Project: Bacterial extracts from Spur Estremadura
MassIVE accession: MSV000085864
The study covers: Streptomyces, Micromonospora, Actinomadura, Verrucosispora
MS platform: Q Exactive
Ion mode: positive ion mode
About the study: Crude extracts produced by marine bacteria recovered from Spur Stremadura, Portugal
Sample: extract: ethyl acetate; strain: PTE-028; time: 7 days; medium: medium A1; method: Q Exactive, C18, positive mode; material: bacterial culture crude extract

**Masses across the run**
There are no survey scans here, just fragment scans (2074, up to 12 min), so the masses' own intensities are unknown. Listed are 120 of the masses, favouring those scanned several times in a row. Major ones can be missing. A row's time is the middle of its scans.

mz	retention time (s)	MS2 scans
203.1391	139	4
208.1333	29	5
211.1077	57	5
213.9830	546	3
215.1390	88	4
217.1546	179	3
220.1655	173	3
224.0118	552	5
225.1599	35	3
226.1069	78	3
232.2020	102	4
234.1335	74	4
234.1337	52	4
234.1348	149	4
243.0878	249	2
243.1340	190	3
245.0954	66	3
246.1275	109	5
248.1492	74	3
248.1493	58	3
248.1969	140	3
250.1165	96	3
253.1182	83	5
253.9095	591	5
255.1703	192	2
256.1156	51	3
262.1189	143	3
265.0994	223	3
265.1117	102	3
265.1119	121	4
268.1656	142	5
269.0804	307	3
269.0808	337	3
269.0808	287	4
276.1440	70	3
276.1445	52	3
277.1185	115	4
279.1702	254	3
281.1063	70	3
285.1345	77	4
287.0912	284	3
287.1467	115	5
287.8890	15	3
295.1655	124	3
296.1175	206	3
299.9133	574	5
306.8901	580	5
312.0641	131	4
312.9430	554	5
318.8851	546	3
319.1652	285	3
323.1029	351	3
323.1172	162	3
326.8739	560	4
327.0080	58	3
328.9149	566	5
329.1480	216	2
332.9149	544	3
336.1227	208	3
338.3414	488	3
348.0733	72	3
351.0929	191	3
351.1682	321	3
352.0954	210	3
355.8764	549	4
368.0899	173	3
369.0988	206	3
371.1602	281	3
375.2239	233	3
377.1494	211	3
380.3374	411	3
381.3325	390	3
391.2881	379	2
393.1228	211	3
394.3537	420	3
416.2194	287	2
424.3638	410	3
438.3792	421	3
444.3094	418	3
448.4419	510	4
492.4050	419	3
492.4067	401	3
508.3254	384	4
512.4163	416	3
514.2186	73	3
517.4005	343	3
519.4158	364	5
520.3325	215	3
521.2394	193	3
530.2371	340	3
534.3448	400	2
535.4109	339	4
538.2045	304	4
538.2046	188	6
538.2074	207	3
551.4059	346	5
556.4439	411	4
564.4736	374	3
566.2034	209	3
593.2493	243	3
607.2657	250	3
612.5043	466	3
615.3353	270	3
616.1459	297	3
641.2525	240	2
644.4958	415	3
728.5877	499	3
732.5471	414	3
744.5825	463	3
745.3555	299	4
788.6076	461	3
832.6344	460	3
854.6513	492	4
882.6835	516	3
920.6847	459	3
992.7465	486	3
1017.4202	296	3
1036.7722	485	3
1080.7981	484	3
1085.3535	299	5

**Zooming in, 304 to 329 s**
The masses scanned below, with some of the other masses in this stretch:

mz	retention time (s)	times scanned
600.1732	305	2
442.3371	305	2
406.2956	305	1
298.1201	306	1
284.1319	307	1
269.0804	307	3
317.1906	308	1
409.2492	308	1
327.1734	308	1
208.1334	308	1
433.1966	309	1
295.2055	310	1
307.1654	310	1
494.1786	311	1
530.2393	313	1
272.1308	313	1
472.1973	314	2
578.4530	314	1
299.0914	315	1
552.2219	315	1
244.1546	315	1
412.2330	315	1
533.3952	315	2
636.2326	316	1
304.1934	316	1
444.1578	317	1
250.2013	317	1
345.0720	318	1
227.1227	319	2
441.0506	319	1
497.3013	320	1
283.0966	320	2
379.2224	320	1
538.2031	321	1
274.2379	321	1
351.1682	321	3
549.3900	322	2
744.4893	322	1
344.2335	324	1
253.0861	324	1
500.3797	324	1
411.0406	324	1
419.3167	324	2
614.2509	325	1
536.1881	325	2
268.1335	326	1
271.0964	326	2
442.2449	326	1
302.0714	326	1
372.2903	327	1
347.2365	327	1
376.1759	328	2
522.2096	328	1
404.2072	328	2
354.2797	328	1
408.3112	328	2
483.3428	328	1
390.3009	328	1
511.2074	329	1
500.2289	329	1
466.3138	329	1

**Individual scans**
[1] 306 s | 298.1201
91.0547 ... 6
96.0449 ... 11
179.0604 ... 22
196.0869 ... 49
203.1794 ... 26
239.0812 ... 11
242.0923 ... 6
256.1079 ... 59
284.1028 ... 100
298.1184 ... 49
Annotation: Likely formula C16H15N3O3 ([M+H]+, ion C16H16N3O3+). Confidence 0.98. Likely class: Harmala alkaloids.
Candidates for C16H15N3O3 [M+H]+, with the chance of each: COC(=O)c1cc2c([nH]c3ccccc32)c(CNC(C)=O)n1 (in silico) 0.16; COC(=O)c1cc2c([nH]c3ccc(NC(C)=O)cc32)c(C)n1 0.10; COC(=O)c1cc(C#CCNC(C)=O)c2cccc(N)c2n1 0.04; other 0.70
Peak assignments: 298.1184 = precursor; 284.1028 = C15H14N3O3+ (CH2 lost); 256.1079 = C14H14N3O2+ (C2H2O lost); 242.0923 = C13H12N3O2+ (C3H4O lost); 239.0812 = C14H11N2O2+ (C2H5NO lost); 196.0869 = C12H10N3+; 179.0604 = C12H7N2+; 96.0449 = C5H6NO+; 91.0547 = C7H7+

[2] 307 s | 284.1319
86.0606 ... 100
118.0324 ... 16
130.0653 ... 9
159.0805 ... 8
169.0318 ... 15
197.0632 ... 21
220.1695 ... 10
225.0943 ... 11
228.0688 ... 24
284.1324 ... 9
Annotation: Best ion formula, uncertain: C14H22NO3S+. Confidence 0.59.
Peak assignments: 284.1324 = precursor; 228.0688 = C10H14NO3S+ (C4H8 lost); 225.0943 = C12H17O2S+ (C2H5NO lost); 220.1695 = C14H22NO+ (O2S lost); 197.0632 = C10H13O2S+ (C4H9NO lost); 169.0318 = C8H9O2S+; 159.0805 = C11H11O+; 130.0653 = C9H8N+; 118.0324 = C4H8NOS+; 86.0606 = C4H8NO+

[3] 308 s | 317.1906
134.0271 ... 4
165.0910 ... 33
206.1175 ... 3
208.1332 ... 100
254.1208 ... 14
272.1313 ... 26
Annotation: Candidate ion formulas, none certain: C15H29N2O3S+, score 0.17.

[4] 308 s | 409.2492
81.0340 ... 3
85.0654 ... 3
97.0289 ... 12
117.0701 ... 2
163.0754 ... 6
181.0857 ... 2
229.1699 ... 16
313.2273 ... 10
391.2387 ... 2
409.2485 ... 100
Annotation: Composition C25H33N2O3+; not identified further. Confidence 0.92.
Peak assignments: 409.2485 = precursor; 391.2387 = C25H31N2O2+ (H2O lost); 313.2273 = C20H29N2O+ (C5H4O2 lost); 229.1699 = C15H21N2+; 181.0857 = C10H13O3+; 163.0754 = C10H11O2+; 117.0701 = C9H9+; 97.0289 = C5H5O2+; 85.0654 = C5H9O+; 81.0340 = C5H5O+

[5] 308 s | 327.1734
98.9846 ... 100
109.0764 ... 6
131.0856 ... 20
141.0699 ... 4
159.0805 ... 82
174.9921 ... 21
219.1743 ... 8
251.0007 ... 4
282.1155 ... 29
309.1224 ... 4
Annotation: Losses from the precursor: C2H7N to 282.1155. By mass alone: 131.0856 C10H11+, 109.0764 C6H9N2+.

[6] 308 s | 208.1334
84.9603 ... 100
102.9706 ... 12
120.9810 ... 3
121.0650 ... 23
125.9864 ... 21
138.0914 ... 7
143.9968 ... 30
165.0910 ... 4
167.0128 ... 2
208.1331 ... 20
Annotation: Composition C12H18NO2+; not identified further. Some main peaks are unassigned, so the spectrum may be mixed.

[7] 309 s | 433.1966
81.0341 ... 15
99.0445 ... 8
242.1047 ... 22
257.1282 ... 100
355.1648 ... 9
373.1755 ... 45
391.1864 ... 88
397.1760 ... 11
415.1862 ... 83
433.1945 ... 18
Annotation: Likely formula C22H28N2O7 ([M+H]+, ion C22H29N2O7+). Confidence 0.72. Likely class: Diazanaphthalenes.
Peak assignments: 433.1945 = precursor; 415.1862 = C22H27N2O6+ (H2O lost); 397.1760 = C22H25N2O5+ (2 H2O lost); 391.1864 = C20H27N2O6+ (C2H2O lost); 373.1755 = C20H25N2O5+ (C2H4O2 lost); 355.1648 = C20H23N2O4+ (C2H6O3 lost); 257.1282 = C15H17N2O2+; 242.1047 = C14H14N2O2+•; 99.0445 = C5H7O2+; 81.0341 = C5H5O+

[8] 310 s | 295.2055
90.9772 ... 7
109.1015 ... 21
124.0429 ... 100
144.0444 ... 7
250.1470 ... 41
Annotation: Losses from the precursor: C2H7N to 250.1470. By mass alone: 109.1015 C8H13+.

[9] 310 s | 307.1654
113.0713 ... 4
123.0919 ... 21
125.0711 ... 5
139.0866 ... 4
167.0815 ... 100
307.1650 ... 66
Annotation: Best ion formula, uncertain: C16H23N2O4+. Confidence 0.70.
Peak assignments: 307.1650 = precursor; 167.0815 = C8H11N2O2+; 125.0711 = C6H9N2O+; 123.0919 = C7H11N2+

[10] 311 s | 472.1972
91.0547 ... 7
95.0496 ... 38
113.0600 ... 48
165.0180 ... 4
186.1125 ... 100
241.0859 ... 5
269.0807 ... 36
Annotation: Likely formula C25H29NO8 ([M+H]+, ion C25H30NO8+). Confidence 0.84.
Peak assignments: 269.0807 = C16H13O4+; 241.0859 = C15H13O3+; 186.1125 = C9H16NO3+; 113.0600 = C6H9O2+; 95.0496 = C6H7O+; 91.0547 = C7H7+

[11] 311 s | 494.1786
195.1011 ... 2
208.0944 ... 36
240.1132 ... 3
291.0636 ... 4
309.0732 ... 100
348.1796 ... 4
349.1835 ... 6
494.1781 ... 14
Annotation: Comes out with scan 10, and together they fit one molecule, C25H29NO8, as [M+H]+ there and [M+Na]+ here. So this ion is probably C25H29NNaO8+.
Peak assignments: 494.1781 = precursor; 309.0732 = C16H14NaO5+; 208.0944 = C9H15NNaO3+

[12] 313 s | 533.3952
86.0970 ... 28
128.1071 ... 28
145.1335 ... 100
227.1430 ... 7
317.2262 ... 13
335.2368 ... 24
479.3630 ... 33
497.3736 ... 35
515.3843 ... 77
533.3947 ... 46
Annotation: Likely formula C31H52N2O5 ([M+H]+, ion C31H53N2O5+). Confidence 0.89. Likely class: Steroids and steroid derivatives.
Candidates for C31H52N2O5 [M+H]+, with the chance of each: CC(=O)NCCCCCNC(=O)CCC(C)C1CCC2C3C(=O)CC4CC(O)CCC4(C)C3CC(O)C12C (in silico) 0.19; other 0.81
Peak assignments: 533.3947 = precursor; 515.3843 = C31H51N2O4+ (H2O lost); 497.3736 = C31H49N2O3+ (2 H2O lost); 479.3630 = C31H47N2O2+ (3 H2O lost); 227.1430 = C16H19O+; 145.1335 = C7H17N2O+; 128.1071 = C7H14NO+; 86.0970 = C5H12N+

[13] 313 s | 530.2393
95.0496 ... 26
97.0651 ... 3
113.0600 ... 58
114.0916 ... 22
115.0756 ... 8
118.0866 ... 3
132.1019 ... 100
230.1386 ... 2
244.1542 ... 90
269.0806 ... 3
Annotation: Candidate ion formulas, none certain: C28H36NO9+, score 0.66. Assuming C28H36NO9+: assigned product ions: 244.1542 C12H22NO4+, 115.0756 C6H11O2+, 113.0600 C6H9O2+, 95.0496 C6H7O+.

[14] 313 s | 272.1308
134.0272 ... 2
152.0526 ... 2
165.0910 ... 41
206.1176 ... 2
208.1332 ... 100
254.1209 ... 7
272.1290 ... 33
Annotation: Candidate ion formulas, none certain: C13H22NO3S+, score 0.86. If right, neutral C13H21NO3S, [M+H]+. Assuming C13H22NO3S+: peaks explained: 254.1209 C13H20NO2S+, 208.1332 C12H18NO2+, 165.0910 C10H13O2+.

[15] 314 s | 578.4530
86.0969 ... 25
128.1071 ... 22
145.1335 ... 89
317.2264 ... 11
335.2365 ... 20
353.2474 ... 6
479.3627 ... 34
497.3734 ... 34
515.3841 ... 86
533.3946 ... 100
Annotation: Best ion formula, uncertain: C33H60N3O5+. Confidence 0.59.
Peak assignments: 533.3946 = C31H53N2O5+ (C2H7N lost); 515.3841 = C31H51N2O4+; 497.3734 = C31H49N2O3+; 479.3627 = C31H47N2O2+; 317.2264 = C24H29+; 145.1335 = C7H17N2O+; 128.1071 = C7H14NO+; 86.0969 = C5H12N+

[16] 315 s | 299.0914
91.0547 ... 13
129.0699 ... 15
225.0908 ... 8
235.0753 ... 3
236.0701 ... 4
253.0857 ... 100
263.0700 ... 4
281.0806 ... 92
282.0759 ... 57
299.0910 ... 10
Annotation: Likely formula C17H14O5 ([M+H]+, ion C17H15O5+). Confidence 0.84.
Peak assignments: 299.0910 = precursor; 281.0806 = C17H13O4+ (H2O lost); 263.0700 = C17H11O3+ (2 H2O lost); 253.0857 = C16H13O3+ (CH2O2 lost); 225.0908 = C15H13O2+ (C2H2O3 lost); 129.0699 = C10H9+; 91.0547 = C7H7+

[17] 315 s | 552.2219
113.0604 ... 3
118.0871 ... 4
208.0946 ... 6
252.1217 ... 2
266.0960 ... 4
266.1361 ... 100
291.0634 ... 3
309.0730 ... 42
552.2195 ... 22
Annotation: Candidate ion formulas, none certain: C28H35NNaO9+, score 0.19.

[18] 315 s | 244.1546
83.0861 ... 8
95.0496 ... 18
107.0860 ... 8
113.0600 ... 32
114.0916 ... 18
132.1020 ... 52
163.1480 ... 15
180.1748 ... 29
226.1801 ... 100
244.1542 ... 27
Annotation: Best ion formula, uncertain: C12H22NO4+.

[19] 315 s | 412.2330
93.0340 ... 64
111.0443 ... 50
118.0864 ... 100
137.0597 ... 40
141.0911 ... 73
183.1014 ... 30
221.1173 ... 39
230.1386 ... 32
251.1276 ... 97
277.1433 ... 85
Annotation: Candidate ion formulas, none certain: C21H34NO7+, score 0.89. Assuming C21H34NO7+: assigned product ions: 277.1433 C16H21O4+, 251.1276 C14H19O4+, 230.1386 C11H20NO4+, 221.1173 C13H17O3+, 183.1014 C10H15O3+, 141.0911 C8H13O2+, 137.0597 C8H9O2+, 118.0864 C5H12NO2+, 111.0443 C6H7O2+, 93.0340 C6H5O+.

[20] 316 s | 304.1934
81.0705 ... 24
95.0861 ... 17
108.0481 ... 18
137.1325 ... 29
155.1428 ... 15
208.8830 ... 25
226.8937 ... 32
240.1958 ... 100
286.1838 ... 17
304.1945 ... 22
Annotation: Likely formula C15H29NO3S ([M+H]+, ion C15H30NO3S+). Confidence 0.77.
Peak assignments: 304.1945 = precursor; 286.1838 = C15H28NO2S+ (H2O lost); 240.1958 = C14H26NO2+ (CH4OS lost); 155.1428 = C10H19O+; 137.1325 = C10H17+; 108.0481 = C3H10NOS+; 95.0861 = C7H11+; 81.0705 = C6H9+

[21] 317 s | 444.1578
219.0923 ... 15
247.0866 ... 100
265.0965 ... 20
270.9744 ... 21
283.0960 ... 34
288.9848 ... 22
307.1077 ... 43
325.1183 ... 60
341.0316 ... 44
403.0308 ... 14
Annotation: No annotation.

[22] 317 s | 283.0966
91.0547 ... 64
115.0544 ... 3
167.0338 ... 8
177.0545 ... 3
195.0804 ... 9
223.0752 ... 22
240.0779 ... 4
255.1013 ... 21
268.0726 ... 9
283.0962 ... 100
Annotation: Composition C17H15O4+; not identified further. Confidence 1.00.
Peak assignments: 283.0962 = precursor; 268.0726 = C16H12O4+•; 255.1013 = C16H15O3+ (CO lost); 223.0752 = C15H11O2+ (C2H4O2 lost); 195.0804 = C14H11O+ (C3H4O3 lost); 177.0545 = C10H9O3+; 167.0338 = C8H7O4+; 115.0544 = C9H7+; 91.0547 = C7H7+

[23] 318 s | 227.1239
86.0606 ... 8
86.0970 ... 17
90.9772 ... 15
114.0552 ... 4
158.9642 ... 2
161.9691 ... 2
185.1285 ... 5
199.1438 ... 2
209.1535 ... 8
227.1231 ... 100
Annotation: No confident match or formula.

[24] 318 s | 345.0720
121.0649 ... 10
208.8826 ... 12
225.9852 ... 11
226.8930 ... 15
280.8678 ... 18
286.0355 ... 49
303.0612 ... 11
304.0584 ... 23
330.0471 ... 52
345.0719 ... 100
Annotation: Losses from the precursor: C2H2O to 303.0612. By mass alone: 121.0649 C8H9O+. Candidate ion formulas, none certain: C16H13N2O7+, score 0.27.

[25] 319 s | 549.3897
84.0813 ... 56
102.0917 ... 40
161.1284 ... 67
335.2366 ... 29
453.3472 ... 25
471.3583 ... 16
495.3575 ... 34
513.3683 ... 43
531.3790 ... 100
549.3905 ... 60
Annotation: Likely formula C31H52N2O6 ([M+H]+, ion C31H53N2O6+). Confidence 0.91. Likely class: Steroids and steroid derivatives.
Candidates for C31H52N2O6 [M+H]+, with the chance of each: CC(=O)N(O)CCCCCNC(=O)CCC(C)C1CCC2C3C(=O)CC4CC(O)CCC4(C)C3CC(O)C12C (in silico) 0.21; other 0.79
Peak assignments: 549.3905 = precursor; 531.3790 = C31H51N2O5+ (H2O lost); 513.3683 = C31H49N2O4+ (2 H2O lost); 495.3575 = C31H47N2O3+ (3 H2O lost); 471.3583 = C29H47N2O3+ (C2H6O3 lost); 453.3472 = C29H45N2O2+; 161.1284 = C7H17N2O2+; 102.0917 = C5H12NO+; 84.0813 = C5H10N+

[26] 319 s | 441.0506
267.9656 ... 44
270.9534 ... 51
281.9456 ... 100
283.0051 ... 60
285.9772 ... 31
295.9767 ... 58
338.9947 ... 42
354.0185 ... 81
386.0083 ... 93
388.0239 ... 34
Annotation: No confident match or formula.

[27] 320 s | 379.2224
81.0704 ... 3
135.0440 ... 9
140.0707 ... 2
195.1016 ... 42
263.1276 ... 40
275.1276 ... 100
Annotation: Best ion formula, uncertain: C20H31N2O5+. Confidence 0.51.
Peak assignments: 275.1276 = C16H19O4+; 263.1276 = C15H19O4+; 195.1016 = C11H15O3+; 135.0440 = C8H7O2+

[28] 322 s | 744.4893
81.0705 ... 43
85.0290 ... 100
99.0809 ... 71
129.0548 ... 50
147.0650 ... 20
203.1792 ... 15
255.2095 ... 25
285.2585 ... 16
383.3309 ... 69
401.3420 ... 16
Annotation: Likely formula C39H66O12 ([M+NH4]+, ion C39H70NO12+). Confidence 0.80.
Peak assignments: 401.3420 = C27H45O2+; 383.3309 = C27H43O+; 285.2585 = C21H33+; 255.2095 = C19H27+; 203.1792 = C15H23+; 147.0650 = C6H11O4+; 129.0548 = C6H9O3+; 99.0809 = C6H11O+; 85.0290 = C4H5O2+; 81.0705 = C6H9+

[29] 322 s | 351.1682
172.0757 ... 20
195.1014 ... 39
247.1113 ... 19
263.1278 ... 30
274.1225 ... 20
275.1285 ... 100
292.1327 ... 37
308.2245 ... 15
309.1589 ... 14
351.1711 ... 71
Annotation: Probably not a sample metabolite as such: calcium adduct ion, CaC13H28N4O3Na+. Confidence 0.52.

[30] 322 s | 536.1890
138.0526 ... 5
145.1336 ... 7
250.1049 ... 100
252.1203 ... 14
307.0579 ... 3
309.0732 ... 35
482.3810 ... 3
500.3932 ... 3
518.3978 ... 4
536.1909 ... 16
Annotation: Best ion formula, uncertain: C27H31NNaO9+. Confidence 0.81. Likely class: Flavonoids.
Peak assignments: 536.1909 = precursor; 309.0732 = C16H14NaO5+; 252.1203 = C11H19NNaO4+; 250.1049 = C11H17NNaO4+; 138.0526 = C5H9NNaO2+

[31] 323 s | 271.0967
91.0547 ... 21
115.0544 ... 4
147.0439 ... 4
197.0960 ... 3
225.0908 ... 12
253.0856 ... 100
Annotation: Likely formula C16H14O4 ([M+H]+, ion C16H15O4+). Confidence 0.85.
Candidates for C16H14O4 [M+H]+, with the chance of each: O=C1OC(Cc2ccccc2)Cc2cc(O)cc(O)c21 (in silico) 0.09; 5-hydroxy-5-(2-phenylethyl)-4H-1-benzofuran-2,6-dione, O=C1C=C2CC(O)(CCc3ccccc3)C(=O)C=C2O1 0.06; other 0.85
Peak assignments: 253.0856 = C16H13O3+ (H2O lost); 225.0908 = C15H13O2+ (CH2O2 lost); 147.0439 = C9H7O2+; 91.0547 = C7H7+

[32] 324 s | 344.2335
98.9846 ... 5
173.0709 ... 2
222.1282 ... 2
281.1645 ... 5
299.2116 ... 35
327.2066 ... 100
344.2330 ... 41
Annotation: Likely formula C20H29N3O2 ([M+H]+, ion C20H30N3O2+). Confidence 0.97.
Peak assignments: 344.2330 = precursor; 327.2066 = C20H27N2O2+ (NH3 lost); 299.2116 = C19H27N2O+ (CH3NO lost); 281.1645 = C18H21N2O+

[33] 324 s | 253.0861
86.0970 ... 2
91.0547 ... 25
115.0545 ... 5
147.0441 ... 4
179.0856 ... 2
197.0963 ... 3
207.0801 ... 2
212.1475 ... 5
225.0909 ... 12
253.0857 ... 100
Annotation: Elutes with scan 31, and together they fit one molecule, C16H14O4, as [M+H]+ there and [M+H-H2O]+ here. That would make the ion C16H13O3+.
Peak assignments: 253.0857 = precursor; 225.0909 = C15H13O2+ (CO lost); 207.0801 = C15H11O+ (CH2O2 lost); 197.0963 = C14H13O+ (C2O2 lost); 179.0856 = C14H11+ (C2H2O3 lost); 147.0441 = C9H7O2+; 115.0545 = C9H7+; 91.0547 = C7H7+

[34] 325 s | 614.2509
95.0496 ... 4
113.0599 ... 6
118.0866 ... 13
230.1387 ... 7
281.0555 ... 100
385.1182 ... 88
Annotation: By mass alone: 118.0866 C5H12NO2+, 113.0599 C6H9O2+.

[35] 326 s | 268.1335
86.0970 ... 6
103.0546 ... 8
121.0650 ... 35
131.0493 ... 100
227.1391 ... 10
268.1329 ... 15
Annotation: Composition C17H18NO2+; not identified further. Confidence 1.00. Likely class: Cinnamic acids and derivatives.
Peak assignments: 268.1329 = precursor; 131.0493 = C9H7O+; 121.0650 = C8H9O+; 103.0546 = C8H7+; 86.0970 = C5H12N+

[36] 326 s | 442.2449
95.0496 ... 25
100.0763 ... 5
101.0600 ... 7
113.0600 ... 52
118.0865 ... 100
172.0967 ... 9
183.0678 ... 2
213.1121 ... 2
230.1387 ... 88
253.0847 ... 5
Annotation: By mass alone: 118.0865 C5H12NO2+, 113.0600 C6H9O2+, 101.0600 C5H9O2+, 100.0763 C5H10NO+, 95.0496 C6H7O+. Candidate ion formulas, none certain: C22H36NO8+, score 0.38.

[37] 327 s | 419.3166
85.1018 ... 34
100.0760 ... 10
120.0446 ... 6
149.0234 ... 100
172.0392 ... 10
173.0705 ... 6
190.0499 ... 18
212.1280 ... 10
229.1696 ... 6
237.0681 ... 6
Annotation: [M+H]+ of C26H42O4; a weak lead is Diisononyl phthalate, CC(C)CCCCCCOC(=O)c1ccccc1C(=O)OCCCCCCC(C)C or something close to it. A better scan would help confirm this. Confidence 0.55.
Candidates for C26H42O4 [M+H]+, with the chance of each: Diisononyl phthalate, CC(C)CCCCCCOC(=O)c1ccccc1C(=O)OCCCCCCC(C)C 0.40; other 0.60
Peak assignments: 149.0234 = C8H5O3+; 85.1018 = C6H13+

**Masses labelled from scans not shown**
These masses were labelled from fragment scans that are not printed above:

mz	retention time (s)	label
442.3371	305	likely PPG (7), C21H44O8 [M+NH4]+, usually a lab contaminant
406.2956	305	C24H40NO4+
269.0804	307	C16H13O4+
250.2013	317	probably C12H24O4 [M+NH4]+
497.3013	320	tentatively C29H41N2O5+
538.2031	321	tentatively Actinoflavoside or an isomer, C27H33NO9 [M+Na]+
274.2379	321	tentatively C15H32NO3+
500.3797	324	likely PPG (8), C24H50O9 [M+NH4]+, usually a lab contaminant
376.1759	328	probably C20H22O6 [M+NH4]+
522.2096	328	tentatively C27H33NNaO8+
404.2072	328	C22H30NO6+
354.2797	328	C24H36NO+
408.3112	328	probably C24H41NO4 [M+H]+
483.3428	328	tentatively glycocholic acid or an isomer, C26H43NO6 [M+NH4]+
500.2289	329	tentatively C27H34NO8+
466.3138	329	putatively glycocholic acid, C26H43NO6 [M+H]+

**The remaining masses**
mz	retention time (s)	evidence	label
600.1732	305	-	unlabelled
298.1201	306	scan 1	probably C16H15N3O3 [M+H]+
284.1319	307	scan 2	tentatively C14H22NO3S+
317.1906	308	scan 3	unlabelled
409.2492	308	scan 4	C25H33N2O3+
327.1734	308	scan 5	unlabelled
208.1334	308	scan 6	probably C12H18NO2+ (the spectrum may be mixed)
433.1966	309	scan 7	probably C22H28N2O7 [M+H]+
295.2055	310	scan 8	unlabelled
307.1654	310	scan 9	tentatively C16H23N2O4+
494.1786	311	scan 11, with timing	probably [M+Na]+ of the molecule that gives 472.1973 (C25H29NO8)
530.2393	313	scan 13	unlabelled
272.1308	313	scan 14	unlabelled
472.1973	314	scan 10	probably C25H29NO8 [M+H]+
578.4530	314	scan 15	tentatively C33H60N3O5+
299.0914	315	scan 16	probably C17H14O5 [M+H]+
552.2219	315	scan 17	unlabelled
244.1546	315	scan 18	tentatively C12H22NO4+
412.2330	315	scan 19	unlabelled
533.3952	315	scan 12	probably C31H52N2O5 [M+H]+
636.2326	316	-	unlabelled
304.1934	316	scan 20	probably C15H29NO3S [M+H]+
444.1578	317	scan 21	unlabelled
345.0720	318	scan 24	unlabelled
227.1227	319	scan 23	unlabelled
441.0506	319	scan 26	unlabelled
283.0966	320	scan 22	C17H15O4+
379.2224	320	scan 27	tentatively C20H31N2O5+
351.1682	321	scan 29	probably a calcium adduct ion
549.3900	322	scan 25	probably C31H52N2O6 [M+H]+
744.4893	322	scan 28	probably C39H66O12 [M+NH4]+
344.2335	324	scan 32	probably C20H29N3O2 [M+H]+
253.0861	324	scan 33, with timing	probably [M+H-H2O]+ of the molecule that gives 271.0964 (C16H14O4)
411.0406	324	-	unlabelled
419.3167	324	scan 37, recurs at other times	tentatively Diisononyl phthalate or an isomer, C26H42O4 [M+H]+, usually a lab contaminant (perhaps background, or a peak's tail)
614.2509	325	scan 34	unlabelled
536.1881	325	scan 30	tentatively C27H31NNaO9+
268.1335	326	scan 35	C17H18NO2+
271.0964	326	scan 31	probably C16H14O4 [M+H]+
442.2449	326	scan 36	unlabelled
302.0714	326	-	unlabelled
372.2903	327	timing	probably [M+H-2H2O]+ of the molecule that gives 408.3112 (C24H41NO4)
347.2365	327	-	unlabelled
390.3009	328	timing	probably [M+H-H2O]+ of the molecule that gives 408.3112 (C24H41NO4)
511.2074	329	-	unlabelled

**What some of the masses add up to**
- At 314 s, 2 masses probably come from one molecule, C25H29NO8: 472.1973 [M+H]+ and 494.1786 [M+Na]+.
- At 326 s, 2 masses probably come from one molecule, C16H14O4: 271.0964 [M+H]+ and 253.0861 [M+H-H2O]+.
- At 328 s, 3 masses probably come from one molecule, C24H41NO4: 408.3112 [M+H]+, 390.3009 [M+H-H2O]+ and 372.2903 [M+H-2H2O]+.